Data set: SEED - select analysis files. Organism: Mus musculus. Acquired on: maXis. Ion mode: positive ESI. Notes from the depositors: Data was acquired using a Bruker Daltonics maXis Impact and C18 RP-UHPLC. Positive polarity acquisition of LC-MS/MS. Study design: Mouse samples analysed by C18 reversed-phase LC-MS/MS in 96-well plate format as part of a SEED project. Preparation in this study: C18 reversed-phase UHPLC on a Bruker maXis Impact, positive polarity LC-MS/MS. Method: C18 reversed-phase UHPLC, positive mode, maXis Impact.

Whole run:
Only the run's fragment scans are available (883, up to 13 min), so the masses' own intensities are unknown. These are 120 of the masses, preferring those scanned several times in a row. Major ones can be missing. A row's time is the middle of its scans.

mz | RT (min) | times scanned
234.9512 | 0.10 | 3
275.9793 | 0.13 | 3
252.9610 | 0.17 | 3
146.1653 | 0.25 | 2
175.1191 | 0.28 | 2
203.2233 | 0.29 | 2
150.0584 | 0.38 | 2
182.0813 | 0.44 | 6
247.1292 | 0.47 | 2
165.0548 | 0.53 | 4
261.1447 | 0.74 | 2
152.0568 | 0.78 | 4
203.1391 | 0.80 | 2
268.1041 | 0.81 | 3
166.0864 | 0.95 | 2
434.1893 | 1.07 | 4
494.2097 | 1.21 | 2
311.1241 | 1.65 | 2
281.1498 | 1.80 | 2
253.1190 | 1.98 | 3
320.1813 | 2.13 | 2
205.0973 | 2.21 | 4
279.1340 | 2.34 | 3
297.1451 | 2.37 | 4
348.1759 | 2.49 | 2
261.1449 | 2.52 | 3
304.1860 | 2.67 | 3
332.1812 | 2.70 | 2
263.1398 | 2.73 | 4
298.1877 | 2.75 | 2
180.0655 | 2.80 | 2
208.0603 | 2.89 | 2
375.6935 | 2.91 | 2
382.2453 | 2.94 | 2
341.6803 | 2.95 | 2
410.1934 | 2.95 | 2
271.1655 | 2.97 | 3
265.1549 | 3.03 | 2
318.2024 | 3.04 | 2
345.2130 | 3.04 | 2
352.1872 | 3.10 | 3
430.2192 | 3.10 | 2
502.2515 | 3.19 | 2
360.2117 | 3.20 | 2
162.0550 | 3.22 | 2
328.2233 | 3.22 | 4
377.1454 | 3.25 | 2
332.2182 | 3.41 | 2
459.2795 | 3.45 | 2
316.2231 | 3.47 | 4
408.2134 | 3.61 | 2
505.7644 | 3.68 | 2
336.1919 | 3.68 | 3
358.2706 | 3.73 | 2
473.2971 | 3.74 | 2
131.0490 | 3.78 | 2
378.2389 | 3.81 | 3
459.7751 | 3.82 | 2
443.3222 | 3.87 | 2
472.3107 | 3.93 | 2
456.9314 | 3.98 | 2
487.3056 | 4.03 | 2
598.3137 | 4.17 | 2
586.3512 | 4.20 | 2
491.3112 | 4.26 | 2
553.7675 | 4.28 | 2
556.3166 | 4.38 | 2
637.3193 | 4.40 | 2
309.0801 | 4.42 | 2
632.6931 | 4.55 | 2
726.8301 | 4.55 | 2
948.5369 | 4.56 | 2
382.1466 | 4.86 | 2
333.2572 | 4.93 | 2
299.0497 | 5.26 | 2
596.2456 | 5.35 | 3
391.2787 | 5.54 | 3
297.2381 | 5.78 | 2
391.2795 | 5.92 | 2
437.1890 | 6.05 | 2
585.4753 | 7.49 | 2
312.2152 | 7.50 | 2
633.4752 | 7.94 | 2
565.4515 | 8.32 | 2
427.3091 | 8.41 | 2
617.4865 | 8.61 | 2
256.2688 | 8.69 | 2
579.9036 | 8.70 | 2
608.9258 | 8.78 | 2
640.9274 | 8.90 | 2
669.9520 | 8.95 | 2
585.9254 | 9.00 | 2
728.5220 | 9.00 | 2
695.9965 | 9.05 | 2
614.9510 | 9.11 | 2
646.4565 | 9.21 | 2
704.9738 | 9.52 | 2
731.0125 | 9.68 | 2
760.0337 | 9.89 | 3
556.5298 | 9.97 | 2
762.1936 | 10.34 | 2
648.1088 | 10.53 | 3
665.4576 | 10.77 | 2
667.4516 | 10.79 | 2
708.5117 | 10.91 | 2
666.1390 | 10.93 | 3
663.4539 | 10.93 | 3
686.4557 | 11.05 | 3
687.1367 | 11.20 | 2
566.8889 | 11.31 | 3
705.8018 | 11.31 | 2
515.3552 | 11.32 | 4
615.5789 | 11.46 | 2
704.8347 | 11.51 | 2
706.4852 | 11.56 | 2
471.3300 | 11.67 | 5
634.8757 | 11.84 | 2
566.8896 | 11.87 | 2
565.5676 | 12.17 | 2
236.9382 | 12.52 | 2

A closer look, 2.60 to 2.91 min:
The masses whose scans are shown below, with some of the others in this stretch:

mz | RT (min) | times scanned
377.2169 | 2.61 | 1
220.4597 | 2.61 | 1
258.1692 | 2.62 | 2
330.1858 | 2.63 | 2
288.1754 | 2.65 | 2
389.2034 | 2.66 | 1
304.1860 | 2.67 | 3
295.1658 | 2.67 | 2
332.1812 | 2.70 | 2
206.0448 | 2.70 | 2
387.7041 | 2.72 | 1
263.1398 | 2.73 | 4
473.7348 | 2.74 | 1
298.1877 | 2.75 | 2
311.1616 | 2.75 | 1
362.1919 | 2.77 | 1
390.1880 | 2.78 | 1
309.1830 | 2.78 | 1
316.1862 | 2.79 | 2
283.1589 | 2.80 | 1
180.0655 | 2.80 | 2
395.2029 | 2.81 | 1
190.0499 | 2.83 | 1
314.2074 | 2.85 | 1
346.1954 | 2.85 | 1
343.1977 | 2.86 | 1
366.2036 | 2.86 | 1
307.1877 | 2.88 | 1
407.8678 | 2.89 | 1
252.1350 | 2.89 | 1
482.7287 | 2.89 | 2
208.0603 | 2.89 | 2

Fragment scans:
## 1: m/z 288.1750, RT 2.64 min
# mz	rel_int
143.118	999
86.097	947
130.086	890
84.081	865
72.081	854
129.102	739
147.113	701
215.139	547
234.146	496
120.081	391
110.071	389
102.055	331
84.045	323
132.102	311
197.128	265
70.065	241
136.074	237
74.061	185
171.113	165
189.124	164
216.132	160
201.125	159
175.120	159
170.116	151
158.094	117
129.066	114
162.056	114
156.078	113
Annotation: By mass alone: 171.113 C8H15N2O2+, 147.113 C6H15N2O2+, 143.118 C7H15N2O+, 132.102 C6H14NO2+, 129.102 C6H13N2O+, 129.066 C5H9N2O2+, 110.071 C5H8N3+, 102.055 C4H8NO2+, 84.081 C5H10N+, 84.045 C4H6NO+, 74.061 C3H8NO+, 72.081 C4H10N+, 70.065 C4H8N+.

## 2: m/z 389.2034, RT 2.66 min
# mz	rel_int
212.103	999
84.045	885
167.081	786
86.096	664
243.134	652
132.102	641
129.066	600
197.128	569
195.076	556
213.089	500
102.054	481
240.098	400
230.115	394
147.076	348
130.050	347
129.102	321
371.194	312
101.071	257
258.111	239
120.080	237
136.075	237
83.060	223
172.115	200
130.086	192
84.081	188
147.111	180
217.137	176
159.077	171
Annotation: [M+H]+ of C16H28N4O7; a weak lead is Glu-Gln-Leu, CC(C)CC(NC(=O)C(CCC(N)=O)NC(=O)C(N)CCC(=O)O)C(=O)O or something close to it. Confidence 0.51.
Annotated peaks: 83.060 = C4H7N2+; 84.045 = C4H6NO+; 84.081 = C5H10N+; 86.096 = C5H12N+; 101.071 = C4H9N2O+; 129.066 = C5H9N2O2+; 129.102 = C6H13N2O+; 130.050 = C5H8NO3+; 130.086 = C6H12NO2+; 132.102 = C6H14NO2+; 136.075 = C8H10NO+; 147.076 = C5H11N2O3+; 159.077 = C6H11N2O3+; 167.081 = C8H11N2O2+; 195.076 = C9H11N2O3+; 197.128 = C10H17N2O2+; 212.103 = C9H14N3O3+; 213.089 = C12H11N3O+•; 240.098 = C10H14N3O4+; 243.134 = C11H19N2O4+; 371.194 = C16H27N4O6+
Possible structures for C16H28N4O7 [M+H]+ (probability): 19% Glu-Gln-Leu, CC(C)CC(NC(=O)C(CCC(N)=O)NC(=O)C(N)CCC(=O)O)C(=O)O; 6% Gln-Glu-Ile, CCC(C)C(NC(=O)C(CCC(=O)O)NC(=O)C(N)CCC(N)=O)C(=O)O; 5% Gln-Glu-Leu, CC(C)CC(NC(=O)C(CCC(=O)O)NC(=O)C(N)CCC(N)=O)C(=O)O; 4% Glu-Gln-Ile, CCC(C)C(NC(=O)C(CCC(N)=O)NC(=O)C(N)CCC(=O)O)C(=O)O; 66% none of these

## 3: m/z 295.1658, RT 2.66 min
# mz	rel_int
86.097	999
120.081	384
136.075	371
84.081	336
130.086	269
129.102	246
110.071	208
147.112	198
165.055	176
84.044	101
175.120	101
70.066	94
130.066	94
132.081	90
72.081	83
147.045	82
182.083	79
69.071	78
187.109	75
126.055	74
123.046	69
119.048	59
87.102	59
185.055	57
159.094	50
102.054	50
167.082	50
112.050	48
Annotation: [M+H]+ of C15H22N2O4; a weak lead is H-Tyr-Leu-OH, CC(C)CC(NC(=O)C(N)Cc1ccc(O)cc1)C(=O)O or something close to it. Confidence 0.53.
Annotated peaks: 70.066 = C4H8N+; 72.081 = C4H10N+; 84.044 = C4H6NO+; 84.081 = C5H10N+; 86.097 = C5H12N+; 102.054 = C4H8NO2+; 119.048 = C8H7O+; 126.055 = C6H8NO2+; 129.102 = C6H13N2O+; 130.066 = C9H8N+; 130.086 = C6H12NO2+; 132.081 = C9H10N+; 136.075 = C8H10NO+; 147.045 = C9H7O2+; 147.112 = C6H15N2O2+; 165.055 = C9H9O3+; 167.082 = C8H11N2O2+; 185.055 = C7H9N2O4+

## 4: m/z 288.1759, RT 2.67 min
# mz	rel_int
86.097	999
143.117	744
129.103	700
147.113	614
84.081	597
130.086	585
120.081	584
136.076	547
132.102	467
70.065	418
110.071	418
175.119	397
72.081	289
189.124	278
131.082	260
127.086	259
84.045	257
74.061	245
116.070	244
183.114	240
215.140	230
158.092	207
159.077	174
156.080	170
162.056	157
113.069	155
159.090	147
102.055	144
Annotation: By mass alone: 147.113 C6H15N2O2+, 132.102 C6H14NO2+, 129.103 C6H13N2O+, 86.097 C5H12N+, 84.081 C5H10N+, 84.045 C4H6NO+, 74.061 C3H8NO+, 72.081 C4H10N+, 70.065 C4H8N+.

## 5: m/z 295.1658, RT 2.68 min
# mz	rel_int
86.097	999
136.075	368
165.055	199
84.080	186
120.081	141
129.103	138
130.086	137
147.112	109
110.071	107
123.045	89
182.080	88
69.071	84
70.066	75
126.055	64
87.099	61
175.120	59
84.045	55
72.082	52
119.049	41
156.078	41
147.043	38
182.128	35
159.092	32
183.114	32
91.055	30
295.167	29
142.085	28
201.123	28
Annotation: [M+H]+ of C15H22N2O4; a weak lead is H-Leu-Tyr-OH, CC(C)CC(N)C(=O)NC(Cc1ccc(O)cc1)C(=O)O or something close to it. Confidence 0.54.
Annotated peaks: 69.071 = C5H9+; 84.045 = C4H6NO+; 84.080 = C5H10N+; 86.097 = C5H12N+; 119.049 = C8H7O+; 123.045 = C7H7O2+; 126.055 = C6H8NO2+; 129.103 = C6H13N2O+; 130.086 = C6H12NO2+; 136.075 = C8H10NO+; 147.112 = C6H15N2O2+; 165.055 = C9H9O3+; 182.080 = C9H12NO3+; 295.167 = precursor

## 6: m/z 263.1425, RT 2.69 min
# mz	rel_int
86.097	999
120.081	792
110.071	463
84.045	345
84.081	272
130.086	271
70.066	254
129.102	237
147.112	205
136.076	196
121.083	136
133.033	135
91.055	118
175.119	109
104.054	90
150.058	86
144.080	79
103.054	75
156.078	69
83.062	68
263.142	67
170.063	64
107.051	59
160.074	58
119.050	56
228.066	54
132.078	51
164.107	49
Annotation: [M+H]+ of C11H22N2O3S; a weak lead is Leu-met, CSCCC(NC(=O)C(N)CC(C)C)C(=O)O or something close to it. Confidence 0.54.
Annotated peaks: 84.045 = C4H6NO+; 84.081 = C5H10N+; 86.097 = C5H12N+; 91.055 = C7H7+; 103.054 = C8H7+; 119.050 = C8H7O+; 129.102 = C6H13N2O+; 130.086 = C6H12NO2+; 136.076 = C8H10NO+; 144.080 = C10H10N+; 147.112 = C6H15N2O2+; 150.058 = C5H12NO2S+; 164.107 = C10H14NO+; 170.063 = C8H12NOS+; 263.142 = precursor

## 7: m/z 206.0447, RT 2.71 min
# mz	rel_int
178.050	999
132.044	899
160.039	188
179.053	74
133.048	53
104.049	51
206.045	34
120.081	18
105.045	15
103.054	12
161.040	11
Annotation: Neutral formula C10H7NO4 ([M+H]+); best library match xanthurenic acid, SMILES c1c(C(=O)O)nc2c(O)cccc2c1O.
Annotated peaks: 104.049 = C7H6N+; 132.044 = C8H6NO+; 160.039 = C9H6NO2+; 178.050 = C9H8NO3+; 206.045 = precursor

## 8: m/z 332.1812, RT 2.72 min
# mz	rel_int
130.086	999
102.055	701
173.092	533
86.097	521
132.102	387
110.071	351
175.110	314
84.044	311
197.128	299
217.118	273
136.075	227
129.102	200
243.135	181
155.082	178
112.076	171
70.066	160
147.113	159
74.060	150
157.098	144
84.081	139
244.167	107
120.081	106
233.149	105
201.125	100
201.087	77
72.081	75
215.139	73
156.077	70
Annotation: C14H26N3O6+; most likely C14H25N3O6 as [M+H]+. No structure assigned. Confidence 0.84.
Annotated peaks: 70.066 = C4H8N+; 72.081 = C4H10N+; 74.060 = C3H8NO+; 84.044 = C4H6NO+; 84.081 = C5H10N+; 86.097 = C5H12N+; 102.055 = C4H8NO2+; 110.071 = C5H8N3+; 112.076 = C6H10NO+; 129.102 = C6H13N2O+; 130.086 = C6H12NO2+; 132.102 = C6H14NO2+; 136.075 = C8H10NO+; 147.113 = C6H15N2O2+; 155.082 = C7H11N2O2+; 156.077 = C6H10N3O2+; 173.092 = C7H13N2O3+; 175.110 = C10H13N3+•; 197.128 = C10H17N2O2+; 201.087 = C8H13N2O4+; 215.139 = C10H19N2O3+; 217.118 = C9H17N2O4+; 233.149 = C10H21N2O4+

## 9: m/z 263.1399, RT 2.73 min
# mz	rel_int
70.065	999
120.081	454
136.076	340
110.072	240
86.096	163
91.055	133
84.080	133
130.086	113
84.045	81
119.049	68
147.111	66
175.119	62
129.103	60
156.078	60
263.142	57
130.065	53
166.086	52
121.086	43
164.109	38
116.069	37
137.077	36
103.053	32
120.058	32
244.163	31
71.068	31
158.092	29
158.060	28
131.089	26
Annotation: Best ion formula, uncertain: C14H19N2O3+. Confidence 0.69.
Annotated peaks: 70.065 = C4H8N+; 84.045 = C4H6NO+; 84.080 = C5H10N+; 86.096 = C5H12N+; 91.055 = C7H7+; 119.049 = C8H7O+; 129.103 = C6H13N2O+; 130.065 = C9H8N+; 130.086 = C6H12NO2+; 136.076 = C8H10NO+; 166.086 = C9H12NO2+
Possible structures for C14H18N2O3 [M+H]+ (probability): 36% Prolylyphenylalanine, O=C(O)C(Cc1ccccc1)NC(=O)C1CCCN1; 64% none of these

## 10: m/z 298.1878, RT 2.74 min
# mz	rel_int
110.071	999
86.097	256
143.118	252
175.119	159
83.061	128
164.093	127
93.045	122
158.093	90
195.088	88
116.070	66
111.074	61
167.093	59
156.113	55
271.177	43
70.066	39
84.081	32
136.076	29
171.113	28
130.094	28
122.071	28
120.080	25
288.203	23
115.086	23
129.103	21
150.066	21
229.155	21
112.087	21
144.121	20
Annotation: Best ion formula, uncertain: C13H24N5O3+. The call may need more than this one scan. Confidence 0.61.
Annotated peaks: 83.061 = C4H7N2+; 86.097 = C5H12N+; 93.045 = C5H5N2+; 110.071 = C5H8N3+; 116.070 = C5H10NO2+; 143.118 = C7H15N2O+; 156.113 = C7H14N3O+; 158.093 = C6H12N3O2+; 164.093 = C7H10N5+; 167.093 = C7H11N4O+; 175.119 = C6H15N4O2+; 195.088 = C8H11N4O2+; 271.177 = C12H23N4O3+

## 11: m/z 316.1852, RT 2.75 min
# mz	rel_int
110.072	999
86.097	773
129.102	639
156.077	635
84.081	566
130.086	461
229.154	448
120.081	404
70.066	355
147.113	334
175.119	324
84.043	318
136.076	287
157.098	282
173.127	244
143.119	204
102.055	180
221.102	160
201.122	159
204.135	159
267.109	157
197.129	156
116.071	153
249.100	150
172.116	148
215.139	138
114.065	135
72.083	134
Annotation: Best ion formula, uncertain: C14H26N3O5+. This scan alone may not settle the call. Confidence 0.54.
Annotated peaks: 70.066 = C4H8N+; 84.081 = C5H10N+; 86.097 = C5H12N+; 102.055 = C4H8NO2+; 110.072 = C5H8N3+; 116.071 = C5H10NO2+; 129.102 = C6H13N2O+; 130.086 = C6H12NO2+; 136.076 = C8H10NO+; 147.113 = C6H15N2O2+; 156.077 = C6H10N3O2+; 173.127 = C8H17N2O2+; 197.129 = C10H17N2O2+; 201.122 = C9H17N2O3+; 204.135 = C8H18N3O3+; 215.139 = C10H19N2O3+; 229.154 = C11H21N2O3+
Possible structures for C14H25N3O5 [M+H]+ (probability): 18% Ser-Pro-Ile, CCC(C)C(NC(=O)C1CCCN1C(=O)C(N)CO)C(=O)O; 5% Ser-Pro-Leu, CC(C)CC(NC(=O)C1CCCN1C(=O)C(N)CO)C(=O)O; 77% none of these

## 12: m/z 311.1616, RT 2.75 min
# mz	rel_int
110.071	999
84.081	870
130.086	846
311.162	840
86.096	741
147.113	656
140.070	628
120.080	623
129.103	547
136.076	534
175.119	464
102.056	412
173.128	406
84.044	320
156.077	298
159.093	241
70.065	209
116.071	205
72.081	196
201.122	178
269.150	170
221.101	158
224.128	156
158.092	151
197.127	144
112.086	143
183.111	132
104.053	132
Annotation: Precursor loses C2H2O to 269.150. By mass alone: 173.128 C8H17N2O2+, 147.113 C6H15N2O2+, 136.076 C8H10NO+, 130.086 C6H12NO2+, 129.103 C6H13N2O+, 116.071 C5H10NO2+, 110.071 C5H8N3+, 86.096 C5H12N+, 84.081 C5H10N+, 84.044 C4H6NO+, 72.081 C4H10N+, 70.065 C4H8N+.

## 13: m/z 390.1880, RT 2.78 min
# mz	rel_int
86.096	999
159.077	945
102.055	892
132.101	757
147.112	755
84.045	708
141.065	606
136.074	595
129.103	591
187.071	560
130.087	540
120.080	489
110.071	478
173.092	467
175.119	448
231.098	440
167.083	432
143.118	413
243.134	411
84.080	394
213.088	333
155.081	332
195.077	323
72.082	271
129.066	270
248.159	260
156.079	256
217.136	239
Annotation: [M+H]+ of C16H27N3O8; a weak lead is Glu-Glu-Ile, CCC(C)C(NC(=O)C(CCC(=O)O)NC(=O)C(N)CCC(=O)O)C(=O)O or something close to it. Confidence 0.50.
Annotated peaks: 72.082 = C4H10N+; 84.045 = C4H6NO+; 84.080 = C5H10N+; 86.096 = C5H12N+; 102.055 = C4H8NO2+; 110.071 = C5H8N3+; 129.066 = C5H9N2O2+; 129.103 = C6H13N2O+; 130.087 = C6H12NO2+; 132.101 = C6H14NO2+; 141.065 = C6H9N2O2+; 143.118 = C7H15N2O+; 147.112 = C6H15N2O2+; 155.081 = C7H11N2O2+; 159.077 = C6H11N2O3+; 173.092 = C7H13N2O3+; 187.071 = C7H11N2O4+; 195.077 = C9H11N2O3+; 231.098 = C9H15N2O5+; 243.134 = C11H19N2O4+; 248.159 = C10H22N3O4+
Possible structures for C16H27N3O8 [M+H]+ (probability): 11% Glu-Glu-Ile, CCC(C)C(NC(=O)C(CCC(=O)O)NC(=O)C(N)CCC(=O)O)C(=O)O; 8% Glu-Glu-Leu, CC(C)CC(NC(=O)C(CCC(=O)O)NC(=O)C(N)CCC(=O)O)C(=O)O; 81% none of these

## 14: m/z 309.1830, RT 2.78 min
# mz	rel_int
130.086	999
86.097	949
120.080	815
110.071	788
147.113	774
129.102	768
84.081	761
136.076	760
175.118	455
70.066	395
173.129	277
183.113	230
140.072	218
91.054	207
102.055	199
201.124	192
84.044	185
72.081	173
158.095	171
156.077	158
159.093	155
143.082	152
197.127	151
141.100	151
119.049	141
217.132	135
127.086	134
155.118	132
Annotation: Best ion formula, uncertain: C16H25N2O4+. Confidence 0.71.
Annotated peaks: 70.066 = C4H8N+; 72.081 = C4H10N+; 84.044 = C4H6NO+; 84.081 = C5H10N+; 86.097 = C5H12N+; 91.054 = C7H7+; 102.055 = C4H8NO2+; 119.049 = C8H7O+; 127.086 = C6H11N2O+; 129.102 = C6H13N2O+; 130.086 = C6H12NO2+; 136.076 = C8H10NO+; 143.082 = C6H11N2O2+; 147.113 = C6H15N2O2+; 155.118 = C8H15N2O+; 173.129 = C8H17N2O2+; 183.113 = C9H15N2O2+; 197.127 = C10H17N2O2+; 201.124 = C9H17N2O3+

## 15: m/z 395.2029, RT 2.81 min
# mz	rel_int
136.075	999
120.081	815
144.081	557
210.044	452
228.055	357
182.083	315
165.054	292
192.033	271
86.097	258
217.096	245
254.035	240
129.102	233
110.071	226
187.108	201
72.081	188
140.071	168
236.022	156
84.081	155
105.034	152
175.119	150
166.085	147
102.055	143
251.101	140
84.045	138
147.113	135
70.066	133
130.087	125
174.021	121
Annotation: By mass alone: 147.113 C6H15N2O2+, 144.081 C10H10N+, 140.071 C7H10NO2+, 136.075 C8H10NO+, 130.087 C6H12NO2+, 129.102 C6H13N2O+, 110.071 C5H8N3+, 102.055 C4H8NO2+, 86.097 C5H12N+, 84.081 C5H10N+, 72.081 C4H10N+.

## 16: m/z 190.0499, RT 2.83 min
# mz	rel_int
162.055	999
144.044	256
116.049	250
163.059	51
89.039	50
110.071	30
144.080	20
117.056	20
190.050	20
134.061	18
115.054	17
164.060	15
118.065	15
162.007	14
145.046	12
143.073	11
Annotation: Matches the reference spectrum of Kynurenic acid. Formula C10H7NO3, ion [M+H]+, structure O=C(O)c1cc(O)c2ccccc2n1. The spectrum does not separate it from 1-oxo-1,2-dihydroisoquinoline-3-carboxylic acid (O=C(O)c1cc2ccccc2c(=O)[nH]1).
Annotated peaks: 89.039 = C7H5+; 116.049 = C8H6N+; 134.061 = C8H8NO+; 144.044 = C9H6NO+; 162.055 = C9H8NO2+; 190.050 = precursor

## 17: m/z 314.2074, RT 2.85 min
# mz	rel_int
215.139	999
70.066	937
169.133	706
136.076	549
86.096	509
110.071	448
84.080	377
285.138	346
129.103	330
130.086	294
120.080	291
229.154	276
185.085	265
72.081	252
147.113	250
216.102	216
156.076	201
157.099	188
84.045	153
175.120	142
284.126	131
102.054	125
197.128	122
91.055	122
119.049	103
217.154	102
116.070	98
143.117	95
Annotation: C15H28N3O4+; most likely C15H27N3O4 as [M+H]+. No structure assigned. Confidence 0.91.
Annotated peaks: 70.066 = C4H8N+; 72.081 = C4H10N+; 84.045 = C4H6NO+; 84.080 = C5H10N+; 86.096 = C5H12N+; 91.055 = C7H7+; 102.054 = C4H8NO2+; 110.071 = C5H8N3+; 116.070 = C5H10NO2+; 119.049 = C8H7O+; 129.103 = C6H13N2O+; 130.086 = C6H12NO2+; 136.076 = C8H10NO+; 143.117 = C7H15N2O+; 147.113 = C6H15N2O2+; 156.076 = C6H10N3O2+; 169.133 = C9H17N2O+; 197.128 = C10H17N2O2+; 215.139 = C10H19N2O3+; 217.154 = C10H21N2O3+; 229.154 = C11H21N2O3+
Possible structures for C15H27N3O4 [M+H]+ (probability): 20% Val-Pro-Val, CC(C)C(N)C(=O)N1CCCC1C(=O)NC(C(=O)O)C(C)C; 6% Pro-Val-Val, CC(C)C(NC(=O)C(NC(=O)C1CCCN1)C(C)C)C(=O)O; 74% none of these

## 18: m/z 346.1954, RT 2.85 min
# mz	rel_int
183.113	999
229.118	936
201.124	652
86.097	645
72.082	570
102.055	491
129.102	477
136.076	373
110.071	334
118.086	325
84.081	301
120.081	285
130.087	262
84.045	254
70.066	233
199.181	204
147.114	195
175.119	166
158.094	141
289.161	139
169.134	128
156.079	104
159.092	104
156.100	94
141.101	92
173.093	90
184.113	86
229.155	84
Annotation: [M+H]+ of C15H27N3O6; a weak lead is Glu-Val-Val, CC(C)C(NC(=O)C(NC(=O)C(N)CCC(=O)O)C(C)C)C(=O)O or something close to it. Confidence 0.51.
Annotated peaks: 70.066 = C4H8N+; 72.082 = C4H10N+; 84.045 = C4H6NO+; 84.081 = C5H10N+; 86.097 = C5H12N+; 102.055 = C4H8NO2+; 110.071 = C5H8N3+; 118.086 = C5H12NO2+; 129.102 = C6H13N2O+; 130.087 = C6H12NO2+; 136.076 = C8H10NO+; 147.114 = C6H15N2O2+; 159.092 = C10H11N2+; 169.134 = C9H17N2O+; 173.093 = C7H13N2O3+; 183.113 = C9H15N2O2+; 184.113 = C13H14N+; 199.181 = C11H23N2O+; 201.124 = C9H17N2O3+; 229.118 = C10H17N2O4+; 229.155 = C11H21N2O3+
Possible structures for C15H27N3O6 [M+H]+ (probability): 37% Glu-Val-Val, CC(C)C(NC(=O)C(NC(=O)C(N)CCC(=O)O)C(C)C)C(=O)O; 63% none of these

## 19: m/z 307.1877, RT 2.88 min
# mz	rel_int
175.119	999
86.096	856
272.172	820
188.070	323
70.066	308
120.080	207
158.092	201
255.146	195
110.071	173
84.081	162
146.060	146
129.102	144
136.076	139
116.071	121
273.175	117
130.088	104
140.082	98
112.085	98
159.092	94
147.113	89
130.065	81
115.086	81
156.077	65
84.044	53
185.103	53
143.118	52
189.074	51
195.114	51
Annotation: By mass alone: 158.092 C6H12N3O2+, 143.118 C7H15N2O+, 140.082 C6H10N3O+, 130.065 C9H8N+, 129.102 C6H13N2O+, 116.071 C5H10NO2+, 110.071 C5H8N3+, 86.096 C5H12N+, 84.081 C5H10N+, 84.044 C4H6NO+, 70.066 C4H8N+.

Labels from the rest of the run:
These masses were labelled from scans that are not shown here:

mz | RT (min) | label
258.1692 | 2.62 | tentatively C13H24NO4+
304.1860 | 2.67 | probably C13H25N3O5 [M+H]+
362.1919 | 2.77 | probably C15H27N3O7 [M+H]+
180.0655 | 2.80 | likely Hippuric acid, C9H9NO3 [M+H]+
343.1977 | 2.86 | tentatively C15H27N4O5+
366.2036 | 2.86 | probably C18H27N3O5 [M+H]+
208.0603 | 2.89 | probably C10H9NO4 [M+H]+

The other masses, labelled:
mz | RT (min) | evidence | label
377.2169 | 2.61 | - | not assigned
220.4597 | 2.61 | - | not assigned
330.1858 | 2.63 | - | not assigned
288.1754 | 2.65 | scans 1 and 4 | not assigned
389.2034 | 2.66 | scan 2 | tentatively Glu-Gln-Leu or an isomer, C16H28N4O7 [M+H]+
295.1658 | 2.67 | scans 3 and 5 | tentatively H-Tyr-Leu-OH or an isomer, C15H22N2O4 [M+H]+
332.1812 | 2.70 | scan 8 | probably C14H25N3O6 [M+H]+
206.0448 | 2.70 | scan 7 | putatively xanthurenic acid, C10H7NO4 [M+H]+
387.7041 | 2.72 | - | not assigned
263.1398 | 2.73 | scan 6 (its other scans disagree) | tentatively Leu-met or an isomer, C11H22N2O3S [M+H]+
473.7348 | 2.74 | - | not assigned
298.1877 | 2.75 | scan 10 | tentatively C13H24N5O3+
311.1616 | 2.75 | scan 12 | not assigned
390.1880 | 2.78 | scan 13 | tentatively Glu-Glu-Ile or an isomer, C16H27N3O8 [M+H]+
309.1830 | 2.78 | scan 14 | tentatively C16H25N2O4+
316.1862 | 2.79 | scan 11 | tentatively C14H26N3O5+
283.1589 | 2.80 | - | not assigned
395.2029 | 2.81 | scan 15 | not assigned
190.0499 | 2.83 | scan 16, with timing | putatively Kynurenic acid or an isomer, C10H7NO3 [M+H]+, though it may just be [M+H-H2O]+ of the molecule that gives 208.0603 (C10H9NO4)
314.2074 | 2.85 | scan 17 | probably C15H27N3O4 [M+H]+
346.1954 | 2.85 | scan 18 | tentatively Glu-Val-Val or an isomer, C15H27N3O6 [M+H]+
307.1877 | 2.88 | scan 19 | not assigned
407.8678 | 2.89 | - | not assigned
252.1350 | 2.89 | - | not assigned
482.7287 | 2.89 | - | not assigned